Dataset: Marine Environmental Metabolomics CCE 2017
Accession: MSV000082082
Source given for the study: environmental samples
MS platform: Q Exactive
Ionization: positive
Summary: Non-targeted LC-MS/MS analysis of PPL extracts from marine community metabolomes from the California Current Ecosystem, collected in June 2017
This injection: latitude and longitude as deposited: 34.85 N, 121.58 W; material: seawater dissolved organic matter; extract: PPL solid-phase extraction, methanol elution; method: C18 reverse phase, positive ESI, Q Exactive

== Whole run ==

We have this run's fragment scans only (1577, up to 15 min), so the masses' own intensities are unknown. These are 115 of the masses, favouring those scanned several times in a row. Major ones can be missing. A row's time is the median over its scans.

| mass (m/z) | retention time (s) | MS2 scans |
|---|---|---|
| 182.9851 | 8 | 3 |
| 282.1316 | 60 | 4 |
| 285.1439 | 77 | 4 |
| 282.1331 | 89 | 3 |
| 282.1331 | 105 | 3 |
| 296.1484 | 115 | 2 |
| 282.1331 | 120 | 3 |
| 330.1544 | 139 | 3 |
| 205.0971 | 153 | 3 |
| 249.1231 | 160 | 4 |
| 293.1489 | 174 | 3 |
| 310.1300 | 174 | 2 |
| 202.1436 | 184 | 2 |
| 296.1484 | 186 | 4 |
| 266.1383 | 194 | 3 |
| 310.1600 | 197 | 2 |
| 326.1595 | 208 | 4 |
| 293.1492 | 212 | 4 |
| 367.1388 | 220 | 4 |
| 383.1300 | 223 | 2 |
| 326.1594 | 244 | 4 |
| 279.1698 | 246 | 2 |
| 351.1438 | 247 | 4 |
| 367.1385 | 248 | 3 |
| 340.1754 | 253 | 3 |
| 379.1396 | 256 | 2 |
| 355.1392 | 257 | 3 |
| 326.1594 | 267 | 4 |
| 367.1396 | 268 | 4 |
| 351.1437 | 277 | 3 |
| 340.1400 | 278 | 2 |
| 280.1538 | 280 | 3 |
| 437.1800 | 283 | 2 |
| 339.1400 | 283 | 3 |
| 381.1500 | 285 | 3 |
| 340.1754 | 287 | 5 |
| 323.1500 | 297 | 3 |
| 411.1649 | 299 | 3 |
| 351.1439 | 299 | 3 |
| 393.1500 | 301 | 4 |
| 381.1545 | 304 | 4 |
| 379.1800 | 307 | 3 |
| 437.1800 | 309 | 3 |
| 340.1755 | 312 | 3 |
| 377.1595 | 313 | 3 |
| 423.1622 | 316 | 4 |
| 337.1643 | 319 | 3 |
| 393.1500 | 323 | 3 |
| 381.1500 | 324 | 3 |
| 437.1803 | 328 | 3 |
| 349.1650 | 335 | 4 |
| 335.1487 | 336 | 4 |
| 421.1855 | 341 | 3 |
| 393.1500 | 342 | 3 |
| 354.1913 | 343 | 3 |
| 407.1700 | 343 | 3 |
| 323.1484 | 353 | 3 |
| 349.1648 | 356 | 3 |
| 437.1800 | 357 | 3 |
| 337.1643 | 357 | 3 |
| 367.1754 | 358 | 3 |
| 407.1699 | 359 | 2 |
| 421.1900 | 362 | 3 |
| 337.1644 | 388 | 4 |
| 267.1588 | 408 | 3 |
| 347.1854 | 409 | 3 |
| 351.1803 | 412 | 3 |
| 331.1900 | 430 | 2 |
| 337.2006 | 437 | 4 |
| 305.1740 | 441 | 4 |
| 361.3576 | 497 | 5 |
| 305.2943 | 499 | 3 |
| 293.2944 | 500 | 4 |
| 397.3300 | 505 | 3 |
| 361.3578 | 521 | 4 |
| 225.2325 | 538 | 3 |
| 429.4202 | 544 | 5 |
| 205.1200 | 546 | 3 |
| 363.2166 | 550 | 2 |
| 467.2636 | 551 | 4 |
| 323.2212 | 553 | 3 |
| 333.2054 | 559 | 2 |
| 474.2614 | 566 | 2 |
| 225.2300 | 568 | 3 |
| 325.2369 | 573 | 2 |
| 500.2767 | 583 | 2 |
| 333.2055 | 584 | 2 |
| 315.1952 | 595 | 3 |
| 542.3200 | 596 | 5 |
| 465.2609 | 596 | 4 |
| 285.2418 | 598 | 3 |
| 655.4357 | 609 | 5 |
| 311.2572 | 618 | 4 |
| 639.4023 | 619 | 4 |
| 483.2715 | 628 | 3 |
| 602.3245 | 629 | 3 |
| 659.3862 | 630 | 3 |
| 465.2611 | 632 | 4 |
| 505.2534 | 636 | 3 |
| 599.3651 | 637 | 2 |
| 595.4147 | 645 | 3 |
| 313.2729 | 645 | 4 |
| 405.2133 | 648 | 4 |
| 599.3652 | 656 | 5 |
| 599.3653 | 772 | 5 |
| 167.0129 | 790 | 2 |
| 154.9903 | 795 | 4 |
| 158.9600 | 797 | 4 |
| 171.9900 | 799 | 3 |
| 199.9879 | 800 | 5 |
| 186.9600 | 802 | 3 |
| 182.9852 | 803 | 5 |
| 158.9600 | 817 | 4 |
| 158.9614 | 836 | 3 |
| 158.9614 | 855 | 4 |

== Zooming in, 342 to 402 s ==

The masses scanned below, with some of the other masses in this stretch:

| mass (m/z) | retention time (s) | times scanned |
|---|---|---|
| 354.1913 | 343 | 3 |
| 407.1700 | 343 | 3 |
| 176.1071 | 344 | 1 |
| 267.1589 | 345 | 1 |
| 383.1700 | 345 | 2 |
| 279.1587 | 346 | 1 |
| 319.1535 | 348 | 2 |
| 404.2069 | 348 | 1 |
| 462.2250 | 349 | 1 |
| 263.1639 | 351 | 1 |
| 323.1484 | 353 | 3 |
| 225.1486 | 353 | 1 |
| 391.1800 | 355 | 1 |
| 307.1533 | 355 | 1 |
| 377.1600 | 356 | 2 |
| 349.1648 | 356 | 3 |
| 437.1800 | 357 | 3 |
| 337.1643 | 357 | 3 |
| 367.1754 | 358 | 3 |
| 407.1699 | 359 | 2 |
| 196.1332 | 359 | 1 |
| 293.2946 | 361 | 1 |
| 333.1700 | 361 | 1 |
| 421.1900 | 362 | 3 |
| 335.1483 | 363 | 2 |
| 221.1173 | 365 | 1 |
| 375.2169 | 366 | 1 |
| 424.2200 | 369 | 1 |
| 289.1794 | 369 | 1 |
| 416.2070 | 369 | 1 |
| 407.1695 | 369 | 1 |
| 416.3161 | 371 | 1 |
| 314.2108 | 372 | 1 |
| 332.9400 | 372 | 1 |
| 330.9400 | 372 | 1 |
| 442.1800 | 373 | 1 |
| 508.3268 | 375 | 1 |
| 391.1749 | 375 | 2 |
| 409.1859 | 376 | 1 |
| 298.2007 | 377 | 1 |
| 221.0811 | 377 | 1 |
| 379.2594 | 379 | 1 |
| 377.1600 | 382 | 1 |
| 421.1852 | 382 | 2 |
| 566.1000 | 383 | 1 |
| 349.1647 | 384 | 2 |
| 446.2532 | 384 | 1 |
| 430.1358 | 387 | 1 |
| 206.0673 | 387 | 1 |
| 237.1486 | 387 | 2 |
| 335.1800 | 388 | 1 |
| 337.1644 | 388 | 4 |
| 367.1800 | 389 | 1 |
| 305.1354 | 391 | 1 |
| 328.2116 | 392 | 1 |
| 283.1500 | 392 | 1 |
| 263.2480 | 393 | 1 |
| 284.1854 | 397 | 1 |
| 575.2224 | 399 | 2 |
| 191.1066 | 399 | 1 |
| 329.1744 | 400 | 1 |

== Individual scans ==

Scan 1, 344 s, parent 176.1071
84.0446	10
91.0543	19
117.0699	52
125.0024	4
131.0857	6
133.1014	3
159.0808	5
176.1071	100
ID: Ion C11H14NO+, likely [M+H]+ of C11H13NO; structure open. (p = 0.93).
Chance of each structure: O=C1CCC(Cc2ccccc2)N1 as [M+H]+ (16%) | 4-amino-5-phenylpentanoic acid, NC(CCC(=O)O)Cc1ccccc1 as [M+H-H2O]+ (3%) | something else (81%)
Peaks: 176.1071 C11H14NO+ (precursor) | 159.0808 C11H11O+ loss of NH3 | 131.0857 C10H11+ loss of CH3NO | 117.0699 C9H9+ loss of C2H5NO | 91.0543 C7H7+ loss of C4H7NO | 84.0446 C4H6NO+ loss of C7H8

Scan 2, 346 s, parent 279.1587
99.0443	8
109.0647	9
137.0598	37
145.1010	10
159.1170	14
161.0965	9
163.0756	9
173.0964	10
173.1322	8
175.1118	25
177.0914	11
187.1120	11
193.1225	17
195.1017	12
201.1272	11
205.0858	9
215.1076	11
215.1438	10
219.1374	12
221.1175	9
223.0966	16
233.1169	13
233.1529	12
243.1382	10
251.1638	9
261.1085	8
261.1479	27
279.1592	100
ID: The ion is C16H23O4+. (p = 1.00).
Peaks: 279.1592 C16H23O4+ (precursor) | 261.1479 C16H21O3+ loss of H2O | 251.1638 C15H23O3+ loss of CO | 243.1382 C16H19O2+ loss of 2 H2O | 233.1529 C15H21O2+ loss of CH2O2 | 233.1169 C14H17O3+ loss of C2H6O | 223.0966 C12H15O4+ loss of C4H8 | 221.1175 C13H17O3+ loss of C3H6O | 219.1374 C14H19O2+ loss of C2H4O2 | 215.1438 C15H19O+ loss of CH2O2 + H2O | 215.1076 C14H15O2+ | 205.0858 C12H13O3+ loss of C4H10O | 201.1272 C14H17O+ loss of C2H6O3 | 195.1017 C11H15O3+ loss of C5H8O | 193.1225 C12H17O2+ loss of C4H6O2 | 187.1120 C13H15O+ loss of C3H8O3 | 177.0914 C11H13O2+ | 175.1118 C12H15O+ | 173.1322 C13H17+ | 173.0964 C12H13O+ | 163.0756 C10H11O2+ | 161.0965 C11H13O+ | 159.1170 C12H15+ | 137.0598 C8H9O2+ | 109.0647 C7H9O+ | 99.0443 C5H7O2+

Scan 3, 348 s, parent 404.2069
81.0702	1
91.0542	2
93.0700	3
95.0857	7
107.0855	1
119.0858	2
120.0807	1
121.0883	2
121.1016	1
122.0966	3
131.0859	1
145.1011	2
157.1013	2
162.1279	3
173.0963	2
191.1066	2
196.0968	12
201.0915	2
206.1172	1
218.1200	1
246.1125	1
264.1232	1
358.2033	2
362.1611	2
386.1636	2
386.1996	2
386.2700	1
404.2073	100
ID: Ion C22H30NO6+, likely [M+H]+ of C22H29NO6; structure open. (p = 0.80).
Peaks: 404.2073 C22H30NO6+ (precursor) | 362.1611 C19H24NO6+ loss of C3H6 | 264.1232 C14H18NO4+ | 246.1125 C14H16NO3+ | 206.1172 C12H16NO2+ | 201.0915 C13H13O2+ | 196.0968 C10H14NO3+ | 191.1066 C12H15O2+ | 173.0963 C12H13O+ | 162.1279 C11H16N+ | 131.0859 C10H11+ | 122.0966 C8H12N+ | 120.0807 C8H10N+ | 119.0858 C9H11+ | 107.0855 C8H11+ | 95.0857 C7H11+ | 93.0700 C7H9+ | 91.0542 C7H7+ | 81.0702 C6H9+

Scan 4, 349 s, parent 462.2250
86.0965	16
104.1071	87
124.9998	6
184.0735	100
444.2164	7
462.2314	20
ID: Best formula C21H36NO8P as [M+H]+; not identified further.
Peaks: 184.0735 C5H15NO4P+ | 124.9998 C2H6O4P+ | 104.1071 C5H14NO+ | 86.0965 C5H12N+

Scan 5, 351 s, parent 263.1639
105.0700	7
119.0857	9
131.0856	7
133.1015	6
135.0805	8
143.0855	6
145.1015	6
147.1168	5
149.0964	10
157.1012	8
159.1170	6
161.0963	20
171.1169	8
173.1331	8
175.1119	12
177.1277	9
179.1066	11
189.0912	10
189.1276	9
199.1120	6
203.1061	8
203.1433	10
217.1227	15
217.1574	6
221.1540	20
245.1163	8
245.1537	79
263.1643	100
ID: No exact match. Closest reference: Zerumbone epoxide, CC1=CCCC2(C)OC2CC(C)(C)C=CC1=O ([M+H]+ 235.1693), shifted by +27.9949 (+CO). That gives C16H22O3 ([M+H]+). Treat the relationship as a lead only.
Peaks: 263.1643 C16H23O3+ (precursor) | 245.1537 C16H21O2+ loss of H2O | 217.1227 C14H17O2+ loss of C2H6O | 203.1433 C14H19O+ loss of C2H4O2 | 203.1061 C13H15O2+ loss of C3H8O | 199.1120 C14H15O+ | 189.1276 C13H17O+ loss of C3H6O2 | 189.0912 C12H13O2+ loss of C4H10O | 179.1066 C11H15O2+ loss of C5H8O | 177.1277 C12H17O+ loss of C4H6O2 | 175.1119 C12H15O+ loss of C4H8O2 | 173.1331 C13H17+ loss of C3H6O3 | 171.1169 C13H15+ loss of C3H8O3 | 161.0963 C11H13O+ | 159.1170 C12H15+ | 149.0964 C10H13O+ | 147.1168 C11H15+ | 143.0855 C11H11+ | 135.0805 C9H11O+ | 131.0856 C10H11+ | 119.0857 C9H11+ | 105.0700 C8H9+

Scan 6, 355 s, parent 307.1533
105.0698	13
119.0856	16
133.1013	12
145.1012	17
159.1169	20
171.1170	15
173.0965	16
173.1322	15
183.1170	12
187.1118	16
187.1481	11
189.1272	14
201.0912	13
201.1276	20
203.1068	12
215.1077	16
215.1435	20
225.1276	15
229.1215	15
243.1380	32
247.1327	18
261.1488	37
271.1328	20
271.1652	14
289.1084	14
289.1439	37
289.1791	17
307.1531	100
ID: The ion is C17H23O5+. (p = 1.00).
Peaks: 307.1531 C17H23O5+ (precursor) | 289.1439 C17H21O4+ loss of H2O | 271.1328 C17H19O3+ loss of 2 H2O | 261.1488 C16H21O3+ loss of CH2O2 | 247.1327 C15H19O3+ loss of C2H4O2 | 243.1380 C16H19O2+ loss of CH2O2 + H2O | 229.1215 C15H17O2+ loss of C2H6O3 | 225.1276 C16H17O+ | 215.1435 C15H19O+ loss of C2H4O4 | 215.1077 C14H15O2+ loss of C3H8O3 | 203.1068 C13H15O2+ | 201.1276 C14H17O+ | 201.0912 C13H13O2+ | 189.1272 C13H17O+ | 187.1481 C14H19+ | 187.1118 C13H15O+ | 183.1170 C14H15+ | 173.1322 C13H17+ | 173.0965 C12H13O+ | 171.1170 C13H15+ | 159.1169 C12H15+ | 119.0856 C9H11+ | 105.0698 C8H9+

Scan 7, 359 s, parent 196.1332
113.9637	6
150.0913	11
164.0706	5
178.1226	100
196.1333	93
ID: The ion is C11H18NO2+. (p = 1.00).
Peaks: 196.1333 C11H18NO2+ (precursor) | 178.1226 C11H16NO+ loss of H2O | 150.0913 C9H12NO+ loss of C2H6O

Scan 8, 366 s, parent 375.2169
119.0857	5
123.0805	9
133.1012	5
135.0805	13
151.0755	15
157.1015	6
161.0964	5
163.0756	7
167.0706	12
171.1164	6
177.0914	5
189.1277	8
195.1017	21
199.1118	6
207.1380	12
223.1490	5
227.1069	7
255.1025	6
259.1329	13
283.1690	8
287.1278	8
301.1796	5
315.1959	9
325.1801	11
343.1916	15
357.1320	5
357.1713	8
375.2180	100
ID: The ion is C22H31O5+. (p = 1.00). Likely class: Prenol lipids.
Chance of each structure: COC1=CC(C)C2CC3OC(=O)CC4C(C)=C(OC)CC(C2(C)C1=O)C34C as [M+H]+ (20%) | Nigakilactone B, COC1=CC(C)C2CC3OC(=O)CC4C(C)C(OC)C(O)C(C2(C)C1=O)C34C as [M+H-H2O]+ (13%) | something else (67%)
Peaks: 375.2180 C22H31O5+ (precursor) | 325.1801 C21H25O3+ | 315.1959 C20H27O3+ loss of C2H4O2 | 301.1796 C19H25O3+ loss of C3H6O2 | 287.1278 C17H19O4+ loss of C5H12O | 283.1690 C19H23O2+ loss of C3H8O3 | 259.1329 C16H19O3+ | 227.1069 C15H15O2+ | 223.1490 C17H19+ | 207.1380 C13H19O2+ | 199.1118 C14H15O+ | 195.1017 C11H15O3+ | 189.1277 C13H17O+ | 177.0914 C11H13O2+ | 171.1164 C13H15+ | 167.0706 C9H11O3+ | 163.0756 C10H11O2+ | 161.0964 C11H13O+ | 151.0755 C9H11O2+ | 135.0805 C9H11O+ | 123.0805 C8H11O+ | 119.0857 C9H11+

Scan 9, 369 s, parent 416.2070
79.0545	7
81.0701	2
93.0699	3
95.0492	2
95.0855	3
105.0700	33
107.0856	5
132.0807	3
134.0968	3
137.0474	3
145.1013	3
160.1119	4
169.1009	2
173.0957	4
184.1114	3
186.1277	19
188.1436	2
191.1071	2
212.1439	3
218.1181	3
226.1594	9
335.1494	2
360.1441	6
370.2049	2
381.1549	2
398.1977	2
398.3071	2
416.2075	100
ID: Ion C23H30NO6+, likely [M+H]+ of C23H29NO6; structure open. (p = 0.82).
Chance of each structure for C23H29NO6 [M+H]+: Protostemotinine, COC1=C(C)C(=O)OC12C(=O)C(C)=C1CCCCN3C(C4CC(C)C(=O)O4)CCC132 (8%) | COCCC=CC12C3CC4C5C(C)C(=C6OC(=O)C(C)=C6OC)OC5(O3)C1CCN42 (5%) | something else (87%)
Peaks: 416.2075 C23H30NO6+ (precursor) | 360.1441 C19H22NO6+ loss of C4H8 | 335.1494 C18H23O6+ loss of C5H7N | 226.1594 C16H20N+ | 218.1181 C13H16NO2+ | 212.1439 C15H18N+ | 191.1071 C12H15O2+ | 188.1436 C13H18N+ | 186.1277 C13H16N+ | 184.1114 C13H14N+ | 173.0957 C12H13O+ | 169.1009 C13H13+ | 160.1119 C11H14N+ | 137.0474 C7H7NO2+• | 134.0968 C9H12N+ | 132.0807 C9H10N+ | 107.0856 C8H11+ | 105.0700 C8H9+ | 95.0855 C7H11+ | 95.0492 C6H7O+ | 93.0699 C7H9+ | 81.0701 C6H9+ | 79.0545 C6H7+

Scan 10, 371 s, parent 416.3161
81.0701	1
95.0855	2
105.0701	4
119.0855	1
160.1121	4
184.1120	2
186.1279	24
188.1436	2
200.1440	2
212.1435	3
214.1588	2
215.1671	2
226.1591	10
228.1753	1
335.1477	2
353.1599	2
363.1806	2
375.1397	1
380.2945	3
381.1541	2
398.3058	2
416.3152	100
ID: The ion is C26H42NO3+. (p = 0.91).
Peaks: 416.3152 C26H42NO3+ (precursor) | 398.3058 C26H40NO2+ loss of H2O | 380.2945 C26H38NO+ loss of 2 H2O | 228.1753 C16H22N+ | 226.1591 C16H20N+ | 215.1671 C15H21N+• | 214.1588 C15H20N+ | 212.1435 C15H18N+ | 200.1440 C14H18N+ | 188.1436 C13H18N+ | 186.1279 C13H16N+ | 184.1120 C13H14N+ | 160.1121 C11H14N+ | 119.0855 C9H11+ | 105.0701 C8H9+ | 95.0855 C7H11+ | 81.0701 C6H9+

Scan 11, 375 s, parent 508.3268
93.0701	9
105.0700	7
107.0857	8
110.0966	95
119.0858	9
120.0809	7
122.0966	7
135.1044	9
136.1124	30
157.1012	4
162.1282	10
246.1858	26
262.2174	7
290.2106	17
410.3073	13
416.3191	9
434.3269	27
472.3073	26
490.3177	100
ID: The ion is C28H46NO7+. (p = 0.99).
Peaks: 490.3177 C28H44NO6+ loss of H2O | 472.3073 C28H42NO5+ loss of 2 H2O | 434.3269 C26H44NO4+ loss of C2H2O3 | 290.2106 C18H28NO2+ | 262.2174 C17H28NO+ | 246.1858 C16H24NO+ | 162.1282 C11H16N+ | 136.1124 C9H14N+ | 122.0966 C8H12N+ | 120.0809 C8H10N+ | 119.0858 C9H11+ | 110.0966 C7H12N+ | 107.0857 C8H11+ | 105.0700 C8H9+ | 93.0701 C7H9+

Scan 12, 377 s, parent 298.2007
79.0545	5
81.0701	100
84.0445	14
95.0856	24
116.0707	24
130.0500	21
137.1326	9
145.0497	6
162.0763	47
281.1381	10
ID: Ion C16H28NO4+, likely [M+H]+ of C16H27NO4; structure open. (p = 0.98). Likely class: Carboxylic acids and derivatives.
Chance of each structure for C16H27NO4 [M+H]+: COC(=O)CCC(NCC=C(C)CCC=C(C)C)C(=O)O (in silico) (16%) | something else (84%)
Peaks: 162.0763 C6H12NO4+ | 145.0497 C6H9O4+ | 137.1326 C10H17+ | 130.0500 C5H8NO3+ | 116.0707 C5H10NO2+ | 95.0856 C7H11+ | 84.0445 C4H6NO+ | 81.0701 C6H9+ | 79.0545 C6H7+

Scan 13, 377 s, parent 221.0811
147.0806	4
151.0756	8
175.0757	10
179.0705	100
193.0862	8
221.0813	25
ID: The ion is C12H13O4+. (p = 1.00).
Peaks: 221.0813 C12H13O4+ (precursor) | 193.0862 C11H13O3+ loss of CO | 179.0705 C10H11O3+ loss of C2H2O | 175.0757 C11H11O2+ loss of CH2O2 | 151.0756 C9H11O2+ loss of C3H2O2 | 147.0806 C10H11O+ loss of C2H2O3

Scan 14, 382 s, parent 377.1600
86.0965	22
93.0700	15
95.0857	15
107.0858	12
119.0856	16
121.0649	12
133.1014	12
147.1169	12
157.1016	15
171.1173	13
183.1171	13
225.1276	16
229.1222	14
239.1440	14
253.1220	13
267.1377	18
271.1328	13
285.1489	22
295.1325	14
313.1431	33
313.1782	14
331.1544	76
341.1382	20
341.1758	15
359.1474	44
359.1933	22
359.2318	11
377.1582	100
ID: Precursor loses 2 H2O to 341.1382, CH2O2 to 331.1544. Small ions: 171.1173 C13H15+, 147.1169 C11H15+, 121.0649 C8H9O+, 119.0856 C9H11+, 107.0858 C8H11+, 95.0857 C7H11+, 93.0700 C7H9+, 86.0965 C5H12N+.

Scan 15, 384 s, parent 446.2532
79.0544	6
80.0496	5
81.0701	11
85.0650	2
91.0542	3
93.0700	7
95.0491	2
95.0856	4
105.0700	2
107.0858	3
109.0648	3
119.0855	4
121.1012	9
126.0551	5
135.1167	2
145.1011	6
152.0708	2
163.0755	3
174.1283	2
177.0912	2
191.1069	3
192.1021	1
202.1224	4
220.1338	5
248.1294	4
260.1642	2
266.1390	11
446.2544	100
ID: The ion is C25H36NO6+. (p = 0.96).
Peaks: 446.2544 C25H36NO6+ (precursor) | 266.1390 C14H20NO4+ | 260.1642 C16H22NO2+ | 220.1338 C13H18NO2+ | 202.1224 C13H16NO+ | 192.1021 C11H14NO2+ | 191.1069 C12H15O2+ | 177.0912 C11H13O2+ | 174.1283 C12H16N+ | 163.0755 C10H11O2+ | 152.0708 C8H10NO2+ | 135.1167 C10H15+ | 126.0551 C6H8NO2+ | 119.0855 C9H11+ | 109.0648 C7H9O+ | 107.0858 C8H11+ | 105.0700 C8H9+ | 95.0856 C7H11+ | 95.0491 C6H7O+ | 93.0700 C7H9+ | 91.0542 C7H7+ | 85.0650 C5H9O+ | 81.0701 C6H9+ | 80.0496 C5H6N+ | 79.0544 C6H7+

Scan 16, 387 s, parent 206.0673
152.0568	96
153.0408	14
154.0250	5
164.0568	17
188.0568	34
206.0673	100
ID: The ion is C8H8N5O2+. (p = 1.00). Likely class: Imidazopyrimidines.
Peaks: 206.0673 C8H8N5O2+ (precursor) | 188.0568 C8H6N5O+ loss of H2O | 164.0568 C6H6N5O+ loss of C2H2O | 153.0408 C5H5N4O2+ loss of C3H3N | 152.0568 C5H6N5O+ loss of C3H2O

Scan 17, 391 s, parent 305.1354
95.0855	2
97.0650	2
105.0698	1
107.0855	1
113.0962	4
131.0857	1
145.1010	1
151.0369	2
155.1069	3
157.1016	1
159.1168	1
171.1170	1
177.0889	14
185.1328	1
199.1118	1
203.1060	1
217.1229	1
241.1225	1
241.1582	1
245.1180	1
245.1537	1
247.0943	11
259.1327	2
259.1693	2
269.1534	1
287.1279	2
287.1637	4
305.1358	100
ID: Ion C15H22NaO5+, likely [M+Na]+ of C15H22O5; structure open. (p = 0.91).
Peaks: 305.1358 C15H22NaO5+ (precursor) | 247.0943 C12H16NaO4+ loss of C3H6O | 245.1180 C15H17O3+ | 217.1229 C14H17O2+ | 203.1060 C13H15O2+ | 199.1118 C14H15O+ | 185.1328 C14H17+ | 177.0889 C9H14NaO2+ | 171.1170 C13H15+ | 159.1168 C12H15+ | 155.1069 C9H15O2+ | 151.0369 C6H8NaO3+ | 131.0857 C10H11+ | 113.0962 C7H13O+ | 107.0855 C8H11+ | 105.0698 C8H9+ | 97.0650 C6H9O+ | 95.0855 C7H11+

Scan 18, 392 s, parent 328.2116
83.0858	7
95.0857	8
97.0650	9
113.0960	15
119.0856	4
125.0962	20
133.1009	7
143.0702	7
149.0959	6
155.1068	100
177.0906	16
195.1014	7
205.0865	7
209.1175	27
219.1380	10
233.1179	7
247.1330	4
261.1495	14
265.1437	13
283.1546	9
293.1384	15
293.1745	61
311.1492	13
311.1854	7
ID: The ion is C17H30NO5+. (p = 0.98).
Peaks: 311.1854 C17H27O5+ loss of NH3 | 293.1745 C17H25O4+ loss of H2O + NH3 | 283.1546 C15H23O5+ loss of C2H7N | 265.1437 C15H21O4+ | 261.1495 C16H21O3+ | 247.1330 C15H19O3+ | 233.1179 C14H17O3+ | 219.1380 C14H19O2+ | 209.1175 C12H17O3+ | 195.1014 C11H15O3+ | 177.0906 C11H13O2+ | 155.1068 C9H15O2+ | 149.0959 C10H13O+ | 143.0702 C7H11O3+ | 125.0962 C8H13O+ | 119.0856 C9H11+ | 113.0960 C7H13O+ | 97.0650 C6H9O+ | 95.0857 C7H11+ | 83.0858 C6H11+

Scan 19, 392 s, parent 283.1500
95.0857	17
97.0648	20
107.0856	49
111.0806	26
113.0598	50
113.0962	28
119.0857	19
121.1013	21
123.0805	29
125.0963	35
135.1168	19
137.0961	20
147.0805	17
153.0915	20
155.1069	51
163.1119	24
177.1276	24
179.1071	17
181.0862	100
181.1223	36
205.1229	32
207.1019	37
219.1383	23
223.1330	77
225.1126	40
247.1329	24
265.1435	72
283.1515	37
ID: Small ions: 155.1069 C9H15O2+, 153.0915 C9H13O2+, 125.0963 C8H13O+, 119.0857 C9H11+, 113.0962 C7H13O+, 113.0598 C6H9O2+, 111.0806 C7H11O+, 107.0856 C8H11+, 97.0648 C6H9O+, 95.0857 C7H11+.

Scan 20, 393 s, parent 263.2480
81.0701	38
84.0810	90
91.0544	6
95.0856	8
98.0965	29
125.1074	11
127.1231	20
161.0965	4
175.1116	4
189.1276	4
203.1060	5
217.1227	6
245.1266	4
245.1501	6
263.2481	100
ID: The ion is C17H31N2+. (p = 0.99).
Peaks: 263.2481 C17H31N2+ (precursor) | 127.1231 C7H15N2+ | 125.1074 C7H13N2+ | 98.0965 C6H12N+ | 95.0856 C7H11+ | 91.0544 C7H7+ | 84.0810 C5H10N+ | 81.0701 C6H9+

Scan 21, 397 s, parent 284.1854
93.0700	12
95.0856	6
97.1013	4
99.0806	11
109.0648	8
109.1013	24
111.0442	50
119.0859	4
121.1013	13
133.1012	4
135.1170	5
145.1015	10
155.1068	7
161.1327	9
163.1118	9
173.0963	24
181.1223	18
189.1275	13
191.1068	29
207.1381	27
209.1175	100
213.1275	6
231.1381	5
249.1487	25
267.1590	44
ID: Ion C15H26NO4+, likely [M+NH4]+ of C15H22O4; structure open. (p = 1.00).
Peaks: 267.1590 C15H23O4+ loss of NH3 | 249.1487 C15H21O3+ loss of H2O + NH3 | 231.1381 C15H19O2+ loss of 2 H2O + NH3 | 213.1275 C15H17O+ | 209.1175 C12H17O3+ loss of C3H9NO | 207.1381 C13H19O2+ loss of C2H7NO2 | 191.1068 C12H15O2+ | 189.1275 C13H17O+ | 181.1223 C11H17O2+ | 173.0963 C12H13O+ | 163.1118 C11H15O+ | 161.1327 C12H17+ | 155.1068 C9H15O2+ | 135.1170 C10H15+ | 119.0859 C9H11+ | 111.0442 C6H7O2+ | 109.1013 C8H13+ | 109.0648 C7H9O+ | 99.0806 C6H11O+ | 97.1013 C7H13+ | 95.0856 C7H11+ | 93.0700 C7H9+

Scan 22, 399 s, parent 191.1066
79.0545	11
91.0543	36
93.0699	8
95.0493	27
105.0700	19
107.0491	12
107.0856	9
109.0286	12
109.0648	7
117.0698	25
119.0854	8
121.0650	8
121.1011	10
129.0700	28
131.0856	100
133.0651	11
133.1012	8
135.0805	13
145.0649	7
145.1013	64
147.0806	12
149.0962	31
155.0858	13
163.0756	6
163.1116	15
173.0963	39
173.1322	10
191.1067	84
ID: The ion is C12H15O2+. (p = 1.00).
Peaks: 191.1067 C12H15O2+ (precursor) | 173.0963 C12H13O+ loss of H2O | 163.1116 C11H15O+ loss of CO | 163.0756 C10H11O2+ loss of C2H4 | 155.0858 C12H11+ loss of 2 H2O | 149.0962 C10H13O+ loss of C2H2O | 147.0806 C10H11O+ loss of C2H4O | 145.0649 C10H9O+ loss of C2H6O | 135.0805 C9H11O+ loss of C3H4O | 133.0651 C9H9O+ loss of C3H6O | 131.0856 C10H11+ loss of C2H4O2 | 129.0700 C10H9+ loss of C2H6O2 | 121.0650 C8H9O+ loss of C4H6O | 119.0854 C9H11+ loss of C3H4O2 | 117.0698 C9H9+ loss of C3H6O2 | 109.0648 C7H9O+ loss of C5H6O | 109.0286 C6H5O2+ loss of C6H10 | 107.0856 C8H11+ loss of C4H4O2 | 107.0491 C7H7O+ loss of C5H8O | 105.0700 C8H9+ loss of C4H6O2 | 95.0493 C6H7O+ loss of C6H8O | 93.0699 C7H9+ loss of C5H6O2 | 91.0543 C7H7+ | 79.0545 C6H7+

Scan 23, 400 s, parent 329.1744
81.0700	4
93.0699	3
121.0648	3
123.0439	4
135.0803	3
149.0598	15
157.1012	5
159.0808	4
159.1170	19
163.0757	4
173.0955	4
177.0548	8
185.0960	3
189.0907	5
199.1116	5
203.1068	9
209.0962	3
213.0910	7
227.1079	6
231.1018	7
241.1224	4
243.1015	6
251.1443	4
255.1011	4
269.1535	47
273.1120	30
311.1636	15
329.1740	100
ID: The ion is C20H25O4+. (p = 1.00).
Peaks: 329.1740 C20H25O4+ (precursor) | 311.1636 C20H23O3+ loss of H2O | 273.1120 C16H17O4+ loss of C4H8 | 269.1535 C18H21O2+ loss of C2H4O2 | 255.1011 C16H15O3+ loss of C4H10O | 243.1015 C15H15O3+ loss of C5H10O | 241.1224 C16H17O2+ loss of C4H8O2 | 231.1018 C14H15O3+ loss of C6H10O | 213.0910 C14H13O2+ | 209.0962 C15H13O+ | 203.1068 C13H15O2+ | 199.1116 C14H15O+ | 189.0907 C12H13O2+ | 185.0960 C13H13O+ | 177.0548 C10H9O3+ | 173.0955 C12H13O+ | 163.0757 C10H11O2+ | 159.1170 C12H15+ | 159.0808 C11H11O+ | 149.0598 C9H9O2+ | 135.0803 C9H11O+ | 123.0439 C7H7O2+ | 121.0648 C8H9O+ | 93.0699 C7H9+ | 81.0700 C6H9+

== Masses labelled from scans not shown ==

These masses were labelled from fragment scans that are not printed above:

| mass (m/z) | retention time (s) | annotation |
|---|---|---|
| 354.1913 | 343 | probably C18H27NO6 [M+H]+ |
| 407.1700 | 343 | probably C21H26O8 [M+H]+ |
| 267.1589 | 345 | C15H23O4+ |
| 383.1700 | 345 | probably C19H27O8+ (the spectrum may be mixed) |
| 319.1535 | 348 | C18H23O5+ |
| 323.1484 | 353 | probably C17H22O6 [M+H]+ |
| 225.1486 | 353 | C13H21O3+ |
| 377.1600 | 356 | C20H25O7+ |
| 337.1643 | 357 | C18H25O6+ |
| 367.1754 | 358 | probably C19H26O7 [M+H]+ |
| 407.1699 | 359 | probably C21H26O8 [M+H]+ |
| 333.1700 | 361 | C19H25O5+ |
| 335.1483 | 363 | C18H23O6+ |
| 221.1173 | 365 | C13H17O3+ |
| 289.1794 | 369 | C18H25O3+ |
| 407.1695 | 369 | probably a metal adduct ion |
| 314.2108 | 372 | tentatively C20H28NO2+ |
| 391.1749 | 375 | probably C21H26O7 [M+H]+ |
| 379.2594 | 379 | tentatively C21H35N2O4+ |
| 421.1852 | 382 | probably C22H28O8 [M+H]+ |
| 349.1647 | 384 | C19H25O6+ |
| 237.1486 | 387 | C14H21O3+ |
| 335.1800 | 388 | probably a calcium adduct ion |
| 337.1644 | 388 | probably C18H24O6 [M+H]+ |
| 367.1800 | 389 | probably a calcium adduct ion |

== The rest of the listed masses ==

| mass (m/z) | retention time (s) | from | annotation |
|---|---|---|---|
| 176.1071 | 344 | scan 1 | probably C11H13NO [M+H]+ |
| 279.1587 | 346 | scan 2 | C16H23O4+ |
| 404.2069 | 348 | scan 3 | probably C22H29NO6 [M+H]+ |
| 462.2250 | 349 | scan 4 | probably C21H36NO8P [M+H]+ |
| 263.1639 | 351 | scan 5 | probably C16H22O3 [M+H]+ |
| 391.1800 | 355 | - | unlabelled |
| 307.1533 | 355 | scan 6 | C17H23O5+ |
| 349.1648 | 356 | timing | probably [M+H-H2O]+ of the molecule that gives 367.1754 (C19H26O7) |
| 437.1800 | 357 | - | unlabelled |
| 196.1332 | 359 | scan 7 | C11H18NO2+ |
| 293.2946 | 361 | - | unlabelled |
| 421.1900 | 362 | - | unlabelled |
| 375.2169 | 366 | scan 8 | C22H31O5+ |
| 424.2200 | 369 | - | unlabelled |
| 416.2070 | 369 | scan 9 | probably C23H29NO6 [M+H]+ |
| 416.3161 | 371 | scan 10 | C26H42NO3+ |
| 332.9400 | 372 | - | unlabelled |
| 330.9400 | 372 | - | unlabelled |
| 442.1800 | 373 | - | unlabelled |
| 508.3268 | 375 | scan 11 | C28H46NO7+ |
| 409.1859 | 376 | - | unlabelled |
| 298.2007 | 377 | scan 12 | probably C16H27NO4 [M+H]+ |
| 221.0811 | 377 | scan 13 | C12H13O4+ |
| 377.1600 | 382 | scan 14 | unlabelled |
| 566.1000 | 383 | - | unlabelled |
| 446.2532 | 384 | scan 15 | C25H36NO6+ |
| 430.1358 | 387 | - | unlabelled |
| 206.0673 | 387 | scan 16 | C8H8N5O2+ |
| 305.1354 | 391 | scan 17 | probably C15H22O5 [M+Na]+ |
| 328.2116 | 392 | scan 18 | C17H30NO5+ |
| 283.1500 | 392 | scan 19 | unlabelled |
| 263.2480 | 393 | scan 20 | C17H31N2+ |
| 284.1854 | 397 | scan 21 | probably C15H22O4 [M+NH4]+ |
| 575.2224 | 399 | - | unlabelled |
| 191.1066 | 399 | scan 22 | C12H15O2+ |
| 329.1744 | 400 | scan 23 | C20H25O4+ |

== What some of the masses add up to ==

- At 358 s, 2 masses probably come from one molecule, C19H26O7: 367.1754 [M+H]+ and 349.1648 [M+H-H2O]+.